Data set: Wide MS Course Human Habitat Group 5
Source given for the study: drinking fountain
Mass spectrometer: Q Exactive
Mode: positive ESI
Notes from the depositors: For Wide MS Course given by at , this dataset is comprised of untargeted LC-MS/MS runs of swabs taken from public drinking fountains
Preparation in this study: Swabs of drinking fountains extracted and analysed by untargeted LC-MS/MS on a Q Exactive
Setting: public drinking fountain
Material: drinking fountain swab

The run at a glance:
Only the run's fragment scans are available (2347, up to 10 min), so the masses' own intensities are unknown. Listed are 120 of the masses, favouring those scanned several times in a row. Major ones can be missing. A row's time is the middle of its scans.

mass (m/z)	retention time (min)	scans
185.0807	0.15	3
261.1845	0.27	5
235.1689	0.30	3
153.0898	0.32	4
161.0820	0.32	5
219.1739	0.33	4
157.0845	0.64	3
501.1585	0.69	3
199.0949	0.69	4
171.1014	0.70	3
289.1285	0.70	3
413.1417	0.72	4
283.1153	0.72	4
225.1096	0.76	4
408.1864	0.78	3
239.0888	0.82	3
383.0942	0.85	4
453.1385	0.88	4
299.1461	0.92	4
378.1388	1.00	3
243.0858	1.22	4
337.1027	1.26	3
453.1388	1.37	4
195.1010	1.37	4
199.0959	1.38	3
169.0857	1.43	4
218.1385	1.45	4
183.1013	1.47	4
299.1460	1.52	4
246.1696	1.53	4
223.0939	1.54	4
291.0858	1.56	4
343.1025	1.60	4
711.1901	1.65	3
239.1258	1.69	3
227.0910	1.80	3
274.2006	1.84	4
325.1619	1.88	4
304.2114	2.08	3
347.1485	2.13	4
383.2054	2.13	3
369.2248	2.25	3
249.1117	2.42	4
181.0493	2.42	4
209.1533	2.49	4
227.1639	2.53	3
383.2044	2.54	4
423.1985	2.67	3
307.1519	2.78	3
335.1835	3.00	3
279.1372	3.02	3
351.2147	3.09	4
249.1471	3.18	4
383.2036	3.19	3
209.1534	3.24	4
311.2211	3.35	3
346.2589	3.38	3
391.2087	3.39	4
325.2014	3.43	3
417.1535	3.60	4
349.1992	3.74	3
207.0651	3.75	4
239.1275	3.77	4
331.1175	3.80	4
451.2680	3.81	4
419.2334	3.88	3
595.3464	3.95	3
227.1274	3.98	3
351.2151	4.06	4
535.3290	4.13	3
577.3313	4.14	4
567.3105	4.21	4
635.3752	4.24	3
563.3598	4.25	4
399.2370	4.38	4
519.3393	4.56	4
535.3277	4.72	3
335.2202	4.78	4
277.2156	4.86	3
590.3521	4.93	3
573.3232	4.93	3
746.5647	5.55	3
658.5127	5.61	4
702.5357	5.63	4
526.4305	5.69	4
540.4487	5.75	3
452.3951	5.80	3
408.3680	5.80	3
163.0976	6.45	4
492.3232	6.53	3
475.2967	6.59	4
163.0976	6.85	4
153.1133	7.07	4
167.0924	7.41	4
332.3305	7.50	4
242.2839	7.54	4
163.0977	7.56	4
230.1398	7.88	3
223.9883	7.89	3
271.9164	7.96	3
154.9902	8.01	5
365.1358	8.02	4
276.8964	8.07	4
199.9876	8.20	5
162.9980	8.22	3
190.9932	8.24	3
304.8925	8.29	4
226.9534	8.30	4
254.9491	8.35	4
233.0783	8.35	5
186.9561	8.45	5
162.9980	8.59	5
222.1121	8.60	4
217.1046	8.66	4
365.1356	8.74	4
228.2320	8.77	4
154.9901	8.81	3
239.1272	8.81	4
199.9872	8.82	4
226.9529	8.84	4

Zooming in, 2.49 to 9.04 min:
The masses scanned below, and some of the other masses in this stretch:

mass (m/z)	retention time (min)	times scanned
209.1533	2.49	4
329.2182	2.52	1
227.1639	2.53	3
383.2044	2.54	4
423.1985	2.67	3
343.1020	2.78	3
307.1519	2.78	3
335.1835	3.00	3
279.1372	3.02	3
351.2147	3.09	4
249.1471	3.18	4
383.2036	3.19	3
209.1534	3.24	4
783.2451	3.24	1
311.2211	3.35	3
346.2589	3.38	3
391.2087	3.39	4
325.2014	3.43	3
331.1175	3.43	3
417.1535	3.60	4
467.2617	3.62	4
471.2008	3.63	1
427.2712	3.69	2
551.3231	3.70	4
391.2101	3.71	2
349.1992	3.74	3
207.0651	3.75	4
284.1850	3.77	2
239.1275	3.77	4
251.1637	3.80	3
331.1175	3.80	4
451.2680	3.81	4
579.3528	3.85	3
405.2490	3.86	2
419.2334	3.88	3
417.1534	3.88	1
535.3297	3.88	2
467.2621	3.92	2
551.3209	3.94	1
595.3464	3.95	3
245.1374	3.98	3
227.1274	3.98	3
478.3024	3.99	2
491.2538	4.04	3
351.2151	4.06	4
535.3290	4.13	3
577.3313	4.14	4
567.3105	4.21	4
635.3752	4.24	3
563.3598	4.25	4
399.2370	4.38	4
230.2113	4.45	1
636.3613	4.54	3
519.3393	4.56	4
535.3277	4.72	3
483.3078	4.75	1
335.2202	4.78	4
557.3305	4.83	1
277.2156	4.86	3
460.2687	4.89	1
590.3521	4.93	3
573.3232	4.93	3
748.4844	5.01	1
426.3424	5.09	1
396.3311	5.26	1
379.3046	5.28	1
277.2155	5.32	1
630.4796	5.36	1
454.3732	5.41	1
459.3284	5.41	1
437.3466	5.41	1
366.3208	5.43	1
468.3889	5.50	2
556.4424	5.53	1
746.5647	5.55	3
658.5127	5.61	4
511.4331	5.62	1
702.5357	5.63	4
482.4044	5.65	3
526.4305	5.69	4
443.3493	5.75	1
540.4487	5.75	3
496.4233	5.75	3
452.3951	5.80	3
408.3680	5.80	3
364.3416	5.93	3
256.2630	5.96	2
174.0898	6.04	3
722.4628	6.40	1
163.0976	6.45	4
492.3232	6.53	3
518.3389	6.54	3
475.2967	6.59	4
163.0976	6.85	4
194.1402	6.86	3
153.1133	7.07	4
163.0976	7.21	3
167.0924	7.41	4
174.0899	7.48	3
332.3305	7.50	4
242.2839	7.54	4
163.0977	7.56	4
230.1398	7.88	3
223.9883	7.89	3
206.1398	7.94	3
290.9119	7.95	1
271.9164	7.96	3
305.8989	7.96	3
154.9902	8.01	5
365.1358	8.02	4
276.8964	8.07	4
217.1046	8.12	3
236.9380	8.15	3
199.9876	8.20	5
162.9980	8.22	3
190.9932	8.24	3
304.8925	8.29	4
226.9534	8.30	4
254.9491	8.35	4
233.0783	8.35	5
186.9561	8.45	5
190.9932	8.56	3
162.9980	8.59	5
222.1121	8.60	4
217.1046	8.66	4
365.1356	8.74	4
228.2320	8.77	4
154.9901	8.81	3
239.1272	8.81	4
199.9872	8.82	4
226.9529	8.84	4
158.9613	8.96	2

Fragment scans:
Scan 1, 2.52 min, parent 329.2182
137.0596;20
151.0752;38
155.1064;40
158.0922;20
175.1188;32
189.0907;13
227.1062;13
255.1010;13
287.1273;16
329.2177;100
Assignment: Level 4: C15H28N4O4 | [M+H]+.
Fragment ions: 137.0596 = C8H9O2+; 151.0752 = C9H11O2+; 155.1064 = C9H15O2+; 158.0922 = C6H12N3O2+; 175.1188 = C6H15N4O2+; 189.0907 = C12H13O2+; 329.2177 = C15H29N4O4+ (precursor)

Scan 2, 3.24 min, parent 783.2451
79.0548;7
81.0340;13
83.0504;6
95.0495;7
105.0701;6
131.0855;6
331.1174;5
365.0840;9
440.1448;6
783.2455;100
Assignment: Likely formula C37H44O17 ([M+Na]+, ion C37H44NaO17+).
Fragment ions: 79.0548 = C6H7+; 81.0340 = C5H5O+; 95.0495 = C6H7O+; 105.0701 = C8H9+; 131.0855 = C10H11+; 331.1174 = C18H19O6+; 365.0840 = C15H18NaO9+; 783.2455 = C37H44NaO17+ (precursor)
Chance of each structure for C37H44O17 [M+Na]+: COc1cc(C(=O)OCC2OC(Oc3c(OC)cc(C4OCC5C(c6cc(OC)c(O)c(OC)c6)OCC45)cc3OC)C(O)C(O)C2O)cc(OC)c1O (in silico) (0.18); other (0.82)

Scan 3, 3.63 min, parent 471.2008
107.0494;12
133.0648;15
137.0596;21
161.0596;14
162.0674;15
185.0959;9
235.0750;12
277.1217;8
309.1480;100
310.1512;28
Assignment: Tentative composition C26H31O8+.
Fragment ions: 107.0494 = C7H7O+; 133.0648 = C9H9O+; 137.0596 = C8H9O2+; 161.0596 = C10H9O2+; 162.0674 = C10H10O2+•; 185.0959 = C13H13O+; 235.0750 = C16H11O2+; 277.1217 = C19H17O2+; 309.1480 = C20H21O3+

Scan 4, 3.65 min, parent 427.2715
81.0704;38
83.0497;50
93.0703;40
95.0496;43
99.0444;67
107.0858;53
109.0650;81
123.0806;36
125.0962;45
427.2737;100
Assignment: Fragments with one fitting formula: 109.0650 C7H9O+, 107.0858 C8H11+, 99.0444 C5H7O2+, 95.0496 C6H7O+, 93.0703 C7H9+, 83.0497 C5H7O+, 81.0704 C6H9+. Formula: undetermined. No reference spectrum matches.

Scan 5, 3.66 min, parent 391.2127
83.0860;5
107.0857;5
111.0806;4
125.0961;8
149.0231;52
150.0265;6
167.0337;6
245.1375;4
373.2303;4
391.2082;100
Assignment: Fragments with one fitting formula: 111.0806 C7H11O+, 107.0857 C8H11+, 83.0860 C6H11+. Formula: undetermined. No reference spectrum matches.

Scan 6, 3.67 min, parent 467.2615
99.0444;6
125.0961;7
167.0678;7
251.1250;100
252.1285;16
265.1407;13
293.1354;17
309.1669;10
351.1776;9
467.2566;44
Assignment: Tentative composition C23H40NaO8+. The call may need more than this one scan.
Fragment ions: 99.0444 = C5H7O2+; 167.0678 = C7H12NaO3+; 251.1250 = C12H20NaO4+; 265.1407 = C13H22NaO4+; 293.1354 = C14H22NaO5+; 309.1669 = C15H26NaO5+; 351.1776 = C17H28NaO6+; 467.2566 = C23H40NaO8+ (precursor)

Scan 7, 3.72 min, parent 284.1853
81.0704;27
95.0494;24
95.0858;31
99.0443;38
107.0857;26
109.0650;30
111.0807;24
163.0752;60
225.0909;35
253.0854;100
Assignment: Likely formula C15H22O4 ([M+NH4]+, ion C15H26NO4+).
Fragment ions: 81.0704 = C6H9+; 95.0494 = C6H7O+; 95.0858 = C7H11+; 99.0443 = C5H7O2+; 107.0857 = C8H11+; 109.0650 = C7H9O+; 111.0807 = C7H11O+

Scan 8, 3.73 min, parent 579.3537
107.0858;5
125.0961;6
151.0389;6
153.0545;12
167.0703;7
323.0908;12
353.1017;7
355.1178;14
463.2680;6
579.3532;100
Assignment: Fragments with one fitting formula: 153.0545 C8H9O3+, 107.0858 C8H11+. Formula candidates: C33H47N4O5+ 0.21. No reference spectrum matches.

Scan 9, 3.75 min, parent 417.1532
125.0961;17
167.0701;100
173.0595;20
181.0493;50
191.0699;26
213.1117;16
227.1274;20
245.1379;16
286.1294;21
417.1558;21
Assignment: Tentative composition C22H25O8+. A better scan would help confirm this.
Fragment ions: 167.0701 = C9H11O3+; 173.0595 = C11H9O2+; 181.0493 = C9H9O4+; 191.0699 = C11H11O3+; 213.1117 = C11H17O4+; 227.1274 = C12H19O4+; 417.1558 = C22H25O8+ (precursor)

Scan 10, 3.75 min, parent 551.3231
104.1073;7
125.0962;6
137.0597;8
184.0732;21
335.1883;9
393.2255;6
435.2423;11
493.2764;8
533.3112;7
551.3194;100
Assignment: Fragments with one fitting formula: 104.1073 C5H14NO+. Often a marker: 104.1073 (choline); isomers are possible. Formula: undetermined. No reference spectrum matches.

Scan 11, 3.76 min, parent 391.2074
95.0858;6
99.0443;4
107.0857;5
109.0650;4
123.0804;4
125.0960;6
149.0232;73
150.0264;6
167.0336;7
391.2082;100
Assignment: Fragments with one fitting formula: 109.0650 C7H9O+, 107.0857 C8H11+, 99.0443 C5H7O2+, 95.0858 C7H11+. Formula: undetermined. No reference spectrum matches.

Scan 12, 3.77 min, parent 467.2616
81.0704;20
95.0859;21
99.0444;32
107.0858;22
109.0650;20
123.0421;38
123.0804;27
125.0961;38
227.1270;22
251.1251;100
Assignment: Fragments with one fitting formula: 109.0650 C7H9O+, 107.0858 C8H11+, 99.0444 C5H7O2+, 95.0859 C7H11+, 81.0704 C6H9+. Formula: undetermined. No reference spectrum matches.

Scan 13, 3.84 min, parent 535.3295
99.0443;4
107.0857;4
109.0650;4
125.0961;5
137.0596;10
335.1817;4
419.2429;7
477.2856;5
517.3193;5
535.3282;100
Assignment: Losses from the precursor: H2O to 517.3193. Fragments with one fitting formula: 109.0650 C7H9O+, 107.0857 C8H11+, 99.0443 C5H7O2+. Formula: undetermined. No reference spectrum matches.

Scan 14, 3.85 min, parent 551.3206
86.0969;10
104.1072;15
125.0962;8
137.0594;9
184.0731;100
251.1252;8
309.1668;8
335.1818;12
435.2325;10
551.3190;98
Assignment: Fragments with one fitting formula: 104.1072 C5H14NO+, 86.0969 C5H12N+. Formula: undetermined. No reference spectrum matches.

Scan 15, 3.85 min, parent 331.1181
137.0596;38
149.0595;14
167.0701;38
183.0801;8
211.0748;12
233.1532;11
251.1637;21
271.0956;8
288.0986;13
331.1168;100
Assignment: Likely formula C18H18O6 ([M+H]+, ion C18H19O6+).
Fragment ions: 137.0596 = C8H9O2+; 149.0595 = C9H9O2+; 167.0701 = C9H11O3+; 183.0801 = C13H11O+; 211.0748 = C14H11O2+; 271.0956 = C16H15O4+; 288.0986 = C16H16O5+•; 331.1168 = C18H19O6+ (precursor)

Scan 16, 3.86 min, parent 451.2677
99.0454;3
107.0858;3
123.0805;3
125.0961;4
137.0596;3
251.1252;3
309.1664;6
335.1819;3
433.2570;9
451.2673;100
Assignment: Losses from the precursor: H2O to 433.2570. Fragments with one fitting formula: 107.0858 C8H11+. Formula: undetermined. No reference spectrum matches.

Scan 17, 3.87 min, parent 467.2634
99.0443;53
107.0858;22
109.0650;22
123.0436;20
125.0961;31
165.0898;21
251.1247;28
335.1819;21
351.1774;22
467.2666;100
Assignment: Fragments with one fitting formula: 109.0650 C7H9O+, 107.0858 C8H11+, 99.0443 C5H7O2+. Formula: undetermined. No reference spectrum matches.

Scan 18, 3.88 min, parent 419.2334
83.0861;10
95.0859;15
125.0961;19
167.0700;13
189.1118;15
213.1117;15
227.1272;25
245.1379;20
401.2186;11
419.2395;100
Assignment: Fragments with one fitting formula: 95.0859 C7H11+, 83.0861 C6H11+. Formula: undetermined. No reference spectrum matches.

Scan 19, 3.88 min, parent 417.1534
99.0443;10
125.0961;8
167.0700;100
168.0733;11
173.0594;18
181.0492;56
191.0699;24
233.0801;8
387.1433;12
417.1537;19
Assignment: Tentative composition C22H25O8+. A better scan would help confirm this.
Fragment ions: 99.0443 = C5H7O2+; 167.0700 = C9H11O3+; 173.0594 = C11H9O2+; 181.0492 = C9H9O4+; 191.0699 = C11H11O3+; 233.0801 = C13H13O4+; 387.1433 = C21H23O7+; 417.1537 = C22H25O8+ (precursor)

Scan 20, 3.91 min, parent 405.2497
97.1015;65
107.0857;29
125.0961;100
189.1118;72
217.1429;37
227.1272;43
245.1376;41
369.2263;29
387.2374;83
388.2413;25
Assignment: Tentative composition C20H37O8+.
Fragment ions: 97.1015 = C7H13+; 107.0857 = C8H11+; 189.1118 = C9H17O4+; 217.1429 = C11H21O4+; 227.1272 = C12H19O4+; 245.1376 = C12H21O5+; 369.2263 = C20H33O6+; 387.2374 = C20H35O7+

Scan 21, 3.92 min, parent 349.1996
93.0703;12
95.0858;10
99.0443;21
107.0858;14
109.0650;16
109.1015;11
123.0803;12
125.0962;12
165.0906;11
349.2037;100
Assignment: Fragments with one fitting formula: 109.1015 C8H13+, 109.0650 C7H9O+, 107.0858 C8H11+, 99.0443 C5H7O2+, 95.0858 C7H11+, 93.0703 C7H9+. Formula candidates: C20H29O5+ 0.35. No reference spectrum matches.

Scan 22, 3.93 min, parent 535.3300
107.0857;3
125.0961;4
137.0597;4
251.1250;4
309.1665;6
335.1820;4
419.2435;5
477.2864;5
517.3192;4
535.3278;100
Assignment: Losses from the precursor: H2O to 517.3192. Fragments with one fitting formula: 107.0857 C8H11+. Formula: undetermined. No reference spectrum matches.

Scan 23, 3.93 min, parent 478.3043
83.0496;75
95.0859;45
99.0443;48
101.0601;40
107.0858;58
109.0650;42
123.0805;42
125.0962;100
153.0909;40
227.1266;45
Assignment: Fragments with one fitting formula: 109.0650 C7H9O+, 107.0858 C8H11+, 101.0601 C5H9O2+, 99.0443 C5H7O2+, 95.0859 C7H11+, 83.0496 C5H7O+. Formula: undetermined. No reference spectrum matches.

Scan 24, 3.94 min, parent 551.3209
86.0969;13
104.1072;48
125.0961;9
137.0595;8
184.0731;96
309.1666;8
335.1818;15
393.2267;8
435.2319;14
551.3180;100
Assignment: Fragments with one fitting formula: 104.1072 C5H14NO+, 86.0969 C5H12N+. Often a marker: 104.1072 (choline); isomers are possible. Formula: undetermined. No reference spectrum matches.

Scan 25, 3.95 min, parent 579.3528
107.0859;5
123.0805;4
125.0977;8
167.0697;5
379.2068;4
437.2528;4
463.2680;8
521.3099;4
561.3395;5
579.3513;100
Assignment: Tentative composition C32H51O9+. A better scan would help confirm this.
Fragment ions: 107.0859 = C8H11+; 167.0697 = C9H11O3+; 437.2528 = C24H37O7+; 463.2680 = C26H39O7+; 521.3099 = C29H45O8+; 579.3513 = C32H51O9+ (precursor)

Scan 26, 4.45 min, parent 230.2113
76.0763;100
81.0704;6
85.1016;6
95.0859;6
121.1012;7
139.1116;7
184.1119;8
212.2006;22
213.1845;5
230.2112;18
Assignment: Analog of Lauric isopropanolamide (CCCCCCCCCCCC(=O)NCC(C)O); mass difference -28.0313, -C2H4. (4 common, 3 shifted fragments) Formula C13H27NO2, [M+H]+. Reads as C2H4 fewer (chain two carbons shorter). The scaffold is a hypothesis.
Fragment ions: 76.0763 = C3H10NO+; 81.0704 = C6H9+; 85.1016 = C6H13+; 95.0859 = C7H11+; 212.2006 = C13H26NO+; 213.1845 = C13H25O2+; 230.2112 = C13H28NO2+ (precursor)

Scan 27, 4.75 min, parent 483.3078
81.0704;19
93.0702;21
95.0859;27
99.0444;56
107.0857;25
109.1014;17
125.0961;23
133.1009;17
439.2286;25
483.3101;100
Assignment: Fragments with one fitting formula: 133.1009 C10H13+, 109.1014 C8H13+, 107.0857 C8H11+, 99.0444 C5H7O2+, 95.0859 C7H11+, 93.0702 C7H9+, 81.0704 C6H9+. Formula candidates: C23H48O8P+ 0.46; C30H43O5+ 0.18. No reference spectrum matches. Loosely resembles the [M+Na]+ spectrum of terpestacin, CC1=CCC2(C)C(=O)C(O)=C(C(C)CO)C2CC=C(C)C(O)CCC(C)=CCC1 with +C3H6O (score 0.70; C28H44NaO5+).

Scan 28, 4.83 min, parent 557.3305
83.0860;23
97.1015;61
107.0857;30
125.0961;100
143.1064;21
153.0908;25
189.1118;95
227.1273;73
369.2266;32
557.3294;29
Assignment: Ion formula C29H49O10+; adduct and structure open. Another ion of the same compound would help confirm this.
Fragment ions: 83.0860 = C6H11+; 97.1015 = C7H13+; 107.0857 = C8H11+; 143.1064 = C8H15O2+; 153.0908 = C9H13O2+; 189.1118 = C9H17O4+; 227.1273 = C12H19O4+; 369.2266 = C20H33O6+; 557.3294 = C29H49O10+ (precursor)

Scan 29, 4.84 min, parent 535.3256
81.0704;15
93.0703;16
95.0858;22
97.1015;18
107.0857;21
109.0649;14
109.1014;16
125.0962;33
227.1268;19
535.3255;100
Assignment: Precursor ion composition C30H47O8+; no structure assigned.
Fragment ions: 81.0704 = C6H9+; 93.0703 = C7H9+; 95.0858 = C7H11+; 97.1015 = C7H13+; 107.0857 = C8H11+; 109.0649 = C7H9O+; 109.1014 = C8H13+; 227.1268 = C12H19O4+; 535.3255 = C30H47O8+ (precursor)

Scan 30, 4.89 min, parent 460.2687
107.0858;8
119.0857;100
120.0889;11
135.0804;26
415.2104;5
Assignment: C26H38NO6+ fits the precursor's mass; [M+NH4]+ of C26H34O6. Structure not assigned.
Fragment ions: 107.0858 = C8H11+; 119.0857 = C9H11+; 415.2104 = C24H31O6+

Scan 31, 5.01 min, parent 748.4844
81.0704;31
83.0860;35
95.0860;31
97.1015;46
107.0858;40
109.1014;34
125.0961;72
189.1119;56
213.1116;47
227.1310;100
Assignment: Tentative composition C38H70NO13+.
Fragment ions: 81.0704 = C6H9+; 83.0860 = C6H11+; 95.0860 = C7H11+; 97.1015 = C7H13+; 107.0858 = C8H11+; 109.1014 = C8H13+; 189.1119 = C9H17O4+; 213.1116 = C11H17O4+; 227.1310 = C15H17NO+•

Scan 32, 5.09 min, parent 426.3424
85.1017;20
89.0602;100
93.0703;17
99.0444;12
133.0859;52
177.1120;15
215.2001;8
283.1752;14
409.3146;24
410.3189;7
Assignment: Likely formula C21H44O7 ([M+NH4]+, ion C21H48NO7+). Class: Organooxygen compounds.
Fragment ions: 85.1017 = C6H13+; 89.0602 = C4H9O2+; 93.0703 = C7H9+; 99.0444 = C5H7O2+; 133.0859 = C6H13O3+; 177.1120 = C8H17O4+; 215.2001 = C13H27O2+; 283.1752 = C12H27O7+; 409.3146 = C21H45O7+
Chance of each structure for C21H44O7 [M+NH4]+: CCCCCCCCCOCCOCCOCCOCCOCCOCCO (0.49); other (0.51)

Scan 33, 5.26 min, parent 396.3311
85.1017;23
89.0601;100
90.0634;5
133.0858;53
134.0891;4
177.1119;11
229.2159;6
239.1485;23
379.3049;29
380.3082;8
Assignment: Tentatively 2-[2-[2-[2-(2-decoxyethoxy)ethoxy]ethoxy]ethoxy]ethanol, CCCCCCCCCCOCCOCCOCCOCCOCCO or a related isomer (C20H42O6, [M+NH4]+). Class: Organooxygen compounds.
Fragment ions: 85.1017 = C6H13+; 89.0601 = C4H9O2+; 133.0858 = C6H13O3+; 177.1119 = C8H17O4+; 239.1485 = C10H23O6+; 379.3049 = C20H43O6+

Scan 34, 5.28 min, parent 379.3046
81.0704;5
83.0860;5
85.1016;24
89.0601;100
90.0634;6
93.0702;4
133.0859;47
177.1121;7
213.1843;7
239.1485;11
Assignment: Comes out with scan 33, and together they fit one molecule, C20H42O6, as [M+NH4]+ there and [M+H]+ here. The ion is then C20H43O6+.
Fragment ions: 81.0704 = C6H9+; 83.0860 = C6H11+; 85.1016 = C6H13+; 89.0601 = C4H9O2+; 93.0702 = C7H9+; 133.0859 = C6H13O3+; 177.1121 = C8H17O4+; 239.1485 = C10H23O6+

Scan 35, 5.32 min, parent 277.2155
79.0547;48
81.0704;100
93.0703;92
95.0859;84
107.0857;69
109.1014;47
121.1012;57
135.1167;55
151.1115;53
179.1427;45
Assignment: C18H28O2, [M+H]+: FA 18:4 or an isomer (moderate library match). Double-bond position and branching are not determined. Class: fatty acid.
Fragment ions: 79.0547 = C6H7+; 81.0704 = C6H9+; 93.0703 = C7H9+; 95.0859 = C7H11+; 107.0857 = C8H11+; 109.1014 = C8H13+; 135.1167 = C10H15+; 151.1115 = C10H15O+; 179.1427 = C12H19O+

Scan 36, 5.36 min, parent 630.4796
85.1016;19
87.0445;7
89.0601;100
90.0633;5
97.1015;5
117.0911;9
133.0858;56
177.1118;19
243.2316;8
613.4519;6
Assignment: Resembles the [M+NH4]+ spectrum of Polidocanol (CCCCCCCCCCCCOCCOCCOCCOCCOCCOCCOCCOCCOCCO, m/z 600.4681); the precursor differs by +CH2O. (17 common, 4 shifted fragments) So [M+NH4]+ of C31H64O11. The scaffold is a hypothesis.
Fragment ions: 85.1016 = C6H13+; 87.0445 = C4H7O2+; 89.0601 = C4H9O2+; 97.1015 = C7H13+; 117.0911 = C6H13O2+; 133.0858 = C6H13O3+; 177.1118 = C8H17O4+; 243.2316 = C15H31O2+; 613.4519 = C31H65O11+

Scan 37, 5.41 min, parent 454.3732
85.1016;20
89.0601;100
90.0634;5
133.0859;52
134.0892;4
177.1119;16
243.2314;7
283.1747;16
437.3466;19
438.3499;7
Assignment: Tentatively CCCCCCCCCCCOCCOCCOCCOCCOCCOCCO or a related isomer (C23H48O7, [M+NH4]+). Class: Organooxygen compounds.
Fragment ions: 85.1016 = C6H13+; 89.0601 = C4H9O2+; 133.0859 = C6H13O3+; 177.1119 = C8H17O4+; 243.2314 = C15H31O2+; 283.1747 = C12H27O7+; 437.3466 = C23H49O7+

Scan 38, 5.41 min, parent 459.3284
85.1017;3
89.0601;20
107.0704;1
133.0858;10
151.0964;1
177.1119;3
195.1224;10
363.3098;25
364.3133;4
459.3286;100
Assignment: Comes out with scan 37, and together they fit one molecule, C23H48O7, as [M+NH4]+ there and [M+Na]+ here. The ion is then C23H48NaO7+.
Fragment ions: 85.1017 = C6H13+; 89.0601 = C4H9O2+; 107.0704 = C4H11O3+; 133.0858 = C6H13O3+; 151.0964 = C6H15O4+; 177.1119 = C8H17O4+; 195.1224 = C8H19O5+; 363.3098 = C20H43O5+; 459.3286 = C23H48NaO7+ (precursor)

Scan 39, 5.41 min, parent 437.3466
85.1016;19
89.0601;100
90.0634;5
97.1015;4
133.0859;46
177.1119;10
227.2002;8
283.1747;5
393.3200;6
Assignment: Appears at about the same time as scan 37, and together they fit one molecule, C23H48O7, as [M+NH4]+ there and [M+H]+ here. The ion is then C23H49O7+.
Fragment ions: 85.1016 = C6H13+; 89.0601 = C4H9O2+; 97.1015 = C7H13+; 133.0859 = C6H13O3+; 177.1119 = C8H17O4+

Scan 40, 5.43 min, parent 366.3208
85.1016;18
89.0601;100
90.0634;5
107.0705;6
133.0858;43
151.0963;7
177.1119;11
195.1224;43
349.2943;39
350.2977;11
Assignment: Likely formula C19H40O5 ([M+NH4]+, ion C19H44NO5+). Class: Organooxygen compounds.
Fragment ions: 85.1016 = C6H13+; 107.0705 = C4H11O3+; 151.0963 = C6H15O4+; 195.1224 = C8H19O5+; 349.2943 = C19H41O5+
Chance of each structure for C19H40O5 [M+NH4]+: 2-[2-[2-(2-undecoxyethoxy)ethoxy]ethoxy]ethanol, CCCCCCCCCCCOCCOCCOCCOCCO (0.49); other (0.51)

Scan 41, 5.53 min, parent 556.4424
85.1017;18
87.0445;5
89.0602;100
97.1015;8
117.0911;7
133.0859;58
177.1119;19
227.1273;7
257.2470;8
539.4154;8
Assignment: Ion formula C28H62NO9+; adduct and structure open. Class: Organooxygen compounds.
Fragment ions: 85.1017 = C6H13+; 87.0445 = C4H7O2+; 89.0602 = C4H9O2+; 97.1015 = C7H13+; 117.0911 = C6H13O2+; 133.0859 = C6H13O3+; 177.1119 = C8H17O4+; 227.1273 = C12H19O4+; 257.2470 = C16H33O2+; 539.4154 = C28H59O9+

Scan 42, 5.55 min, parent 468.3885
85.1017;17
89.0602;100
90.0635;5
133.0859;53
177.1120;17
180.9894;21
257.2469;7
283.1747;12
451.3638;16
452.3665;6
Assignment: Likely formula C24H50O7 ([M+NH4]+, ion C24H54NO7+). Class: Organooxygen compounds.
Fragment ions: 85.1017 = C6H13+; 257.2469 = C16H33O2+; 283.1747 = C12H27O7+; 451.3638 = C24H51O7+
Chance of each structure for C24H50O7 [M+NH4]+: Hexaethylene glycol monododecyl ether, CCCCCCCCCCCCOCCOCCOCCOCCOCCOCCO (0.44); other (0.56)

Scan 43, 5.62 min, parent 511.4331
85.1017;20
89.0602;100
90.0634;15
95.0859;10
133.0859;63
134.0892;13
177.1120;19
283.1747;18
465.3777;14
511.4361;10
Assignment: Fragments with one fitting formula: 133.0859 C6H13O3+, 95.0859 C7H11+, 89.0602 C4H9O2+, 85.1017 C6H13+. Often a marker: 133.0859 (polyethylene glycol unit), 89.0602 (polyethylene glycol unit); isomers are possible. Formula: undetermined. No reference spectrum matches.

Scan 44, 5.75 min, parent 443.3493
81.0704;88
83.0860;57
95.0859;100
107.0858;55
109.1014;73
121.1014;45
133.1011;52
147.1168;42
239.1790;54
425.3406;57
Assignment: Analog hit: cholestan-6-oxo-3,5-diol (LMST01010126) | CC(C)CCCC(C)C1CCC2C3CC(=O)C4(O)CC(O)CCC4(C)C3CCC12C | [M+H-H2O]+ | delta +42.0106 | +C2H2O. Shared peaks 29, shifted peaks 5. Ion formula C29H47O3+. The formula is firmer than the structure.
Fragment ions: 81.0704 = C6H9+; 83.0860 = C6H11+; 95.0859 = C7H11+; 107.0858 = C8H11+; 109.1014 = C8H13+; 133.1011 = C10H13+; 147.1168 = C11H15+; 425.3406 = C29H45O2+

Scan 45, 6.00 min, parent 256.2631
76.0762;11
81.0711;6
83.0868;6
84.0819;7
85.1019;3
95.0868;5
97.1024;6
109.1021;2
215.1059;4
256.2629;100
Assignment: Likely formula C16H33NO ([M+H]+, ion C16H34NO+).

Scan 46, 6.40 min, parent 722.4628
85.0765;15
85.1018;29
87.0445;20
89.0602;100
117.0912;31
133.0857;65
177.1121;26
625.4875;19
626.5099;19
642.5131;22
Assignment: Fragments with one fitting formula: 133.0857 C6H13O3+, 117.0912 C6H13O2+, 89.0602 C4H9O2+, 87.0445 C4H7O2+, 85.1018 C6H13+, 85.0765 C4H9N2+. Often a marker: 133.0857 (polyethylene glycol unit), 89.0602 (polyethylene glycol unit); isomers are possible. Formula: undetermined. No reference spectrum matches.

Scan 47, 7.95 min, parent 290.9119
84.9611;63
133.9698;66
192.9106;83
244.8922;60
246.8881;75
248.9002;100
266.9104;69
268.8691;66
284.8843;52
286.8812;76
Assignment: Reads as inorganic or metal-containing ion.

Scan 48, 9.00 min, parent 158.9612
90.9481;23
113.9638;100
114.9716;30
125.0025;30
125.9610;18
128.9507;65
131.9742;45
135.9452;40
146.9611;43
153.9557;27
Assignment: Reads as inorganic or metal-containing ion.

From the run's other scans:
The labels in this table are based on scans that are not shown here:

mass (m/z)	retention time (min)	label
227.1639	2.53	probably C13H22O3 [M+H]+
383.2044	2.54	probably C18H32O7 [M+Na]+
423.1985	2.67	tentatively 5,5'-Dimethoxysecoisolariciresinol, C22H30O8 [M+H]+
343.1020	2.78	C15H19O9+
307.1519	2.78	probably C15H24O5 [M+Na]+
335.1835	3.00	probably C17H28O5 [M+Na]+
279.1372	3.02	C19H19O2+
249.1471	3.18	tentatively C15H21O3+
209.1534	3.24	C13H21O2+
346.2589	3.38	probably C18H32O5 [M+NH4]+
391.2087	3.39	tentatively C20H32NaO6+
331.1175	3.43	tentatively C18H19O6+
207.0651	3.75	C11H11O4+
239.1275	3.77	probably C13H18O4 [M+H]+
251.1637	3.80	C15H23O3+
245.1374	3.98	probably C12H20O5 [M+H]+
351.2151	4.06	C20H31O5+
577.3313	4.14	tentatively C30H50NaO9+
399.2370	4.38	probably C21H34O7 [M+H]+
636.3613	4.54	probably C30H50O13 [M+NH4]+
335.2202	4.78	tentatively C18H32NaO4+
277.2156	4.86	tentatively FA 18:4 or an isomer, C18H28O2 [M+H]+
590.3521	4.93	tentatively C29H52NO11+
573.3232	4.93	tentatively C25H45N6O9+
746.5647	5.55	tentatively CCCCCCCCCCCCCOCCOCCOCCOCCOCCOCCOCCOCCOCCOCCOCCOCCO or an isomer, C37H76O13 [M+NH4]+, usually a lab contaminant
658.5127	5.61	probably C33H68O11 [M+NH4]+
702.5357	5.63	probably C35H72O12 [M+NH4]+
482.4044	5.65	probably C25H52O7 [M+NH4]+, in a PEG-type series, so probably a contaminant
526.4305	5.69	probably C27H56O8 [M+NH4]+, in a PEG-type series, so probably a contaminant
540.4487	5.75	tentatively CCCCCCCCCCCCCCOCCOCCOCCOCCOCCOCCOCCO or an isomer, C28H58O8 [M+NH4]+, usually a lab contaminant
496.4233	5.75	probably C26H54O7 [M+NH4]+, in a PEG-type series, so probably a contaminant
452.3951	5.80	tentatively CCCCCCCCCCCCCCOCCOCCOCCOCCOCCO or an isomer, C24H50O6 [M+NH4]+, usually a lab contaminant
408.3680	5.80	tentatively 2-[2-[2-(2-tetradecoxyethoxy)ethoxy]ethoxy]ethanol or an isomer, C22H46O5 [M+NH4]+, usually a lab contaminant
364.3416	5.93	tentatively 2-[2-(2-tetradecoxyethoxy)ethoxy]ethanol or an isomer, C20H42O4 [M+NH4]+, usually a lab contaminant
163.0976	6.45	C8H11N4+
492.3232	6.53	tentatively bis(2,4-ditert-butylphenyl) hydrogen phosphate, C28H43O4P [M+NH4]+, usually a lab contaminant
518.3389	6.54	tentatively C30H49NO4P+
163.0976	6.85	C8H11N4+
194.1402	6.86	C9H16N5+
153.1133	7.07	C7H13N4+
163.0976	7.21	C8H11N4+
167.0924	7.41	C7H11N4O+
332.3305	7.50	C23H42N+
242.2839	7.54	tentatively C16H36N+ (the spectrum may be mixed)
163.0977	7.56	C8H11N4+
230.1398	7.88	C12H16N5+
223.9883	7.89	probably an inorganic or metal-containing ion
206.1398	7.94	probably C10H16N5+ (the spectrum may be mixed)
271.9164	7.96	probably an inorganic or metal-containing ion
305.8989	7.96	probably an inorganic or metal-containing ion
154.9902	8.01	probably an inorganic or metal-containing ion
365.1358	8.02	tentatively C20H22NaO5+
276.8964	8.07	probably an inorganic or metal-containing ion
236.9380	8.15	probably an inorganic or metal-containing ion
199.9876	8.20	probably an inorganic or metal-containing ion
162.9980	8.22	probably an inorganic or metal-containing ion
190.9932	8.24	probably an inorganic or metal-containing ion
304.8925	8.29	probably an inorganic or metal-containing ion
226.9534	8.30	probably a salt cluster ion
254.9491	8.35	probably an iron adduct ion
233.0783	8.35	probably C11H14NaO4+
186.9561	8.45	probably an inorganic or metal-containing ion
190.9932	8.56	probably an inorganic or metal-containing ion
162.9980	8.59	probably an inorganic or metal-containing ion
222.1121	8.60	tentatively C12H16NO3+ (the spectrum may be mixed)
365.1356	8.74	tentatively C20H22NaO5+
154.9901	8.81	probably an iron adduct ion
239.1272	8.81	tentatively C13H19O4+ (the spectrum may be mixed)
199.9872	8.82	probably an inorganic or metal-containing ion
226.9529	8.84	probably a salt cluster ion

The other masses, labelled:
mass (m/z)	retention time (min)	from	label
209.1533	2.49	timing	probably [M+H-H2O]+ of the molecule that gives 227.1639 (C13H22O3)
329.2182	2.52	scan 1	probably C15H28N4O4 [M+H]+
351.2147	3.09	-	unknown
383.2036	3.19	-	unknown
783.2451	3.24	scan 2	probably C37H44O17 [M+Na]+
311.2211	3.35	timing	probably [M+H-H2O]+ of the molecule that gives 346.2589 (C18H32O5)
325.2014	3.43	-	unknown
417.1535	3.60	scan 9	tentatively C22H25O8+
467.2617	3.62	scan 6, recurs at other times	tentatively C23H40NaO8+ (perhaps background, or a peak's tail)
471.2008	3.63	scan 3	tentatively C26H31O8+
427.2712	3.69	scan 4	unknown
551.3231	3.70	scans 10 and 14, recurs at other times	unknown (perhaps background, or a peak's tail)
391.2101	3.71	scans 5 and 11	unknown
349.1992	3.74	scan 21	unknown
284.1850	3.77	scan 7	probably C15H22O4 [M+NH4]+
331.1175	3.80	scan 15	probably C18H18O6 [M+H]+
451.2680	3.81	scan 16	unknown
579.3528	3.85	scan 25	tentatively C32H51O9+
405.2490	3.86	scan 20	tentatively C20H37O8+
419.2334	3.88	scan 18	unknown
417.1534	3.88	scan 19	tentatively C22H25O8+
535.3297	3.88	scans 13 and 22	unknown
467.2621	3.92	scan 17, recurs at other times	unknown (perhaps background, or a peak's tail)
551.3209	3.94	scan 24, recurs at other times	unknown (perhaps background, or a peak's tail)
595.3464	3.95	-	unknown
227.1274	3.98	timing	probably [M+H-H2O]+ of the molecule that gives 245.1374 (C12H20O5)
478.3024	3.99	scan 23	unknown
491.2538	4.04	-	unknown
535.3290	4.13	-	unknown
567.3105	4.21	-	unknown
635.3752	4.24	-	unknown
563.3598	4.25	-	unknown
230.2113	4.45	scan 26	probably C13H27NO2 [M+H]+
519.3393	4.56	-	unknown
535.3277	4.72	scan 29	C30H47O8+
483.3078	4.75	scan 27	unknown
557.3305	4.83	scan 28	probably C29H49O10+
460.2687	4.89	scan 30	probably C26H34O6 [M+NH4]+
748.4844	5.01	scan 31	tentatively C38H70NO13+
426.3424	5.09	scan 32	probably C21H44O7 [M+NH4]+
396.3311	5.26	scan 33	tentatively 2-[2-[2-[2-(2-decoxyethoxy)ethoxy]ethoxy]ethoxy]ethanol or an isomer, C20H42O6 [M+NH4]+, usually a lab contaminant
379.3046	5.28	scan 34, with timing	probably [M+H]+ of the molecule that gives 396.3311 (C20H42O6), usually a lab contaminant
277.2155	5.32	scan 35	tentatively FA 18:4 or an isomer, C18H28O2 [M+H]+
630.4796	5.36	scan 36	probably C31H64O11 [M+NH4]+, in a PEG-type series, so probably a contaminant
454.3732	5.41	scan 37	tentatively CCCCCCCCCCCOCCOCCOCCOCCOCCOCCO or an isomer, C23H48O7 [M+NH4]+, usually a lab contaminant
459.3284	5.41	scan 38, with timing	probably [M+Na]+ of the molecule that gives 454.3732 (tentatively CCCCCCCCCCCOCCOCCOCCOCCOCCOCCO or an isomer), usually a lab contaminant
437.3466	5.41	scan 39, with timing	probably [M+H]+ of the molecule that gives 454.3732 (tentatively CCCCCCCCCCCOCCOCCOCCOCCOCCOCCO or an isomer), usually a lab contaminant
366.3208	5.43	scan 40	probably C19H40O5 [M+NH4]+, in a PEG-type series, so probably a contaminant
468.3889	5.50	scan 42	probably C24H50O7 [M+NH4]+, in a PEG-type series, so probably a contaminant
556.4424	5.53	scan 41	C28H62NO9+, in a PEG-type series, so probably a contaminant
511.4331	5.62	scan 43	unknown
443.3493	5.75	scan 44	C29H47O3+
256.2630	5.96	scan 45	probably C16H33NO [M+H]+
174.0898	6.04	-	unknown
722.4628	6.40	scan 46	unknown
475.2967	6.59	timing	probably [M+H]+ of the molecule that gives 492.3232 (C28H43O4P), usually a lab contaminant
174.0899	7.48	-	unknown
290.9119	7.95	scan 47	probably an inorganic or metal-containing ion
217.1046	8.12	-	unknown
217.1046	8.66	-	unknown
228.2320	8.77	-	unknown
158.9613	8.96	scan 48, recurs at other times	probably an inorganic or metal-containing ion (perhaps background, or a peak's tail)

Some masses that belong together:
- At 2.53 min, 2 masses probably come from one molecule, C13H22O3: 227.1639 [M+H]+ and 209.1533 [M+H-H2O]+.
- At 3.38 min, 2 masses probably come from one molecule, C18H32O5: 346.2589 [M+NH4]+ and 311.2211 [M+H-H2O]+.
- At 3.98 min, 2 masses probably come from one molecule, C12H20O5: 245.1374 [M+H]+ and 227.1274 [M+H-H2O]+.
- At 5.26 min, 2 masses probably come from one molecule, tentatively 2-[2-[2-[2-(2-decoxyethoxy)ethoxy]ethoxy]ethoxy]ethanol or an isomer (C20H42O6), usually a lab contaminant: 396.3311 [M+NH4]+ and 379.3046 [M+H]+.
- At 5.41 min, 3 masses probably come from one molecule, tentatively CCCCCCCCCCCOCCOCCOCCOCCOCCOCCO or an isomer (C23H48O7), usually a lab contaminant: 454.3732 [M+NH4]+, 437.3466 [M+H]+ and 459.3284 [M+Na]+.
- At 6.53 min, 2 masses probably come from one molecule, tentatively bis(2,4-ditert-butylphenyl) hydrogen phosphate (C28H43O4P), usually a lab contaminant: 492.3232 [M+NH4]+ and 475.2967 [M+H]+.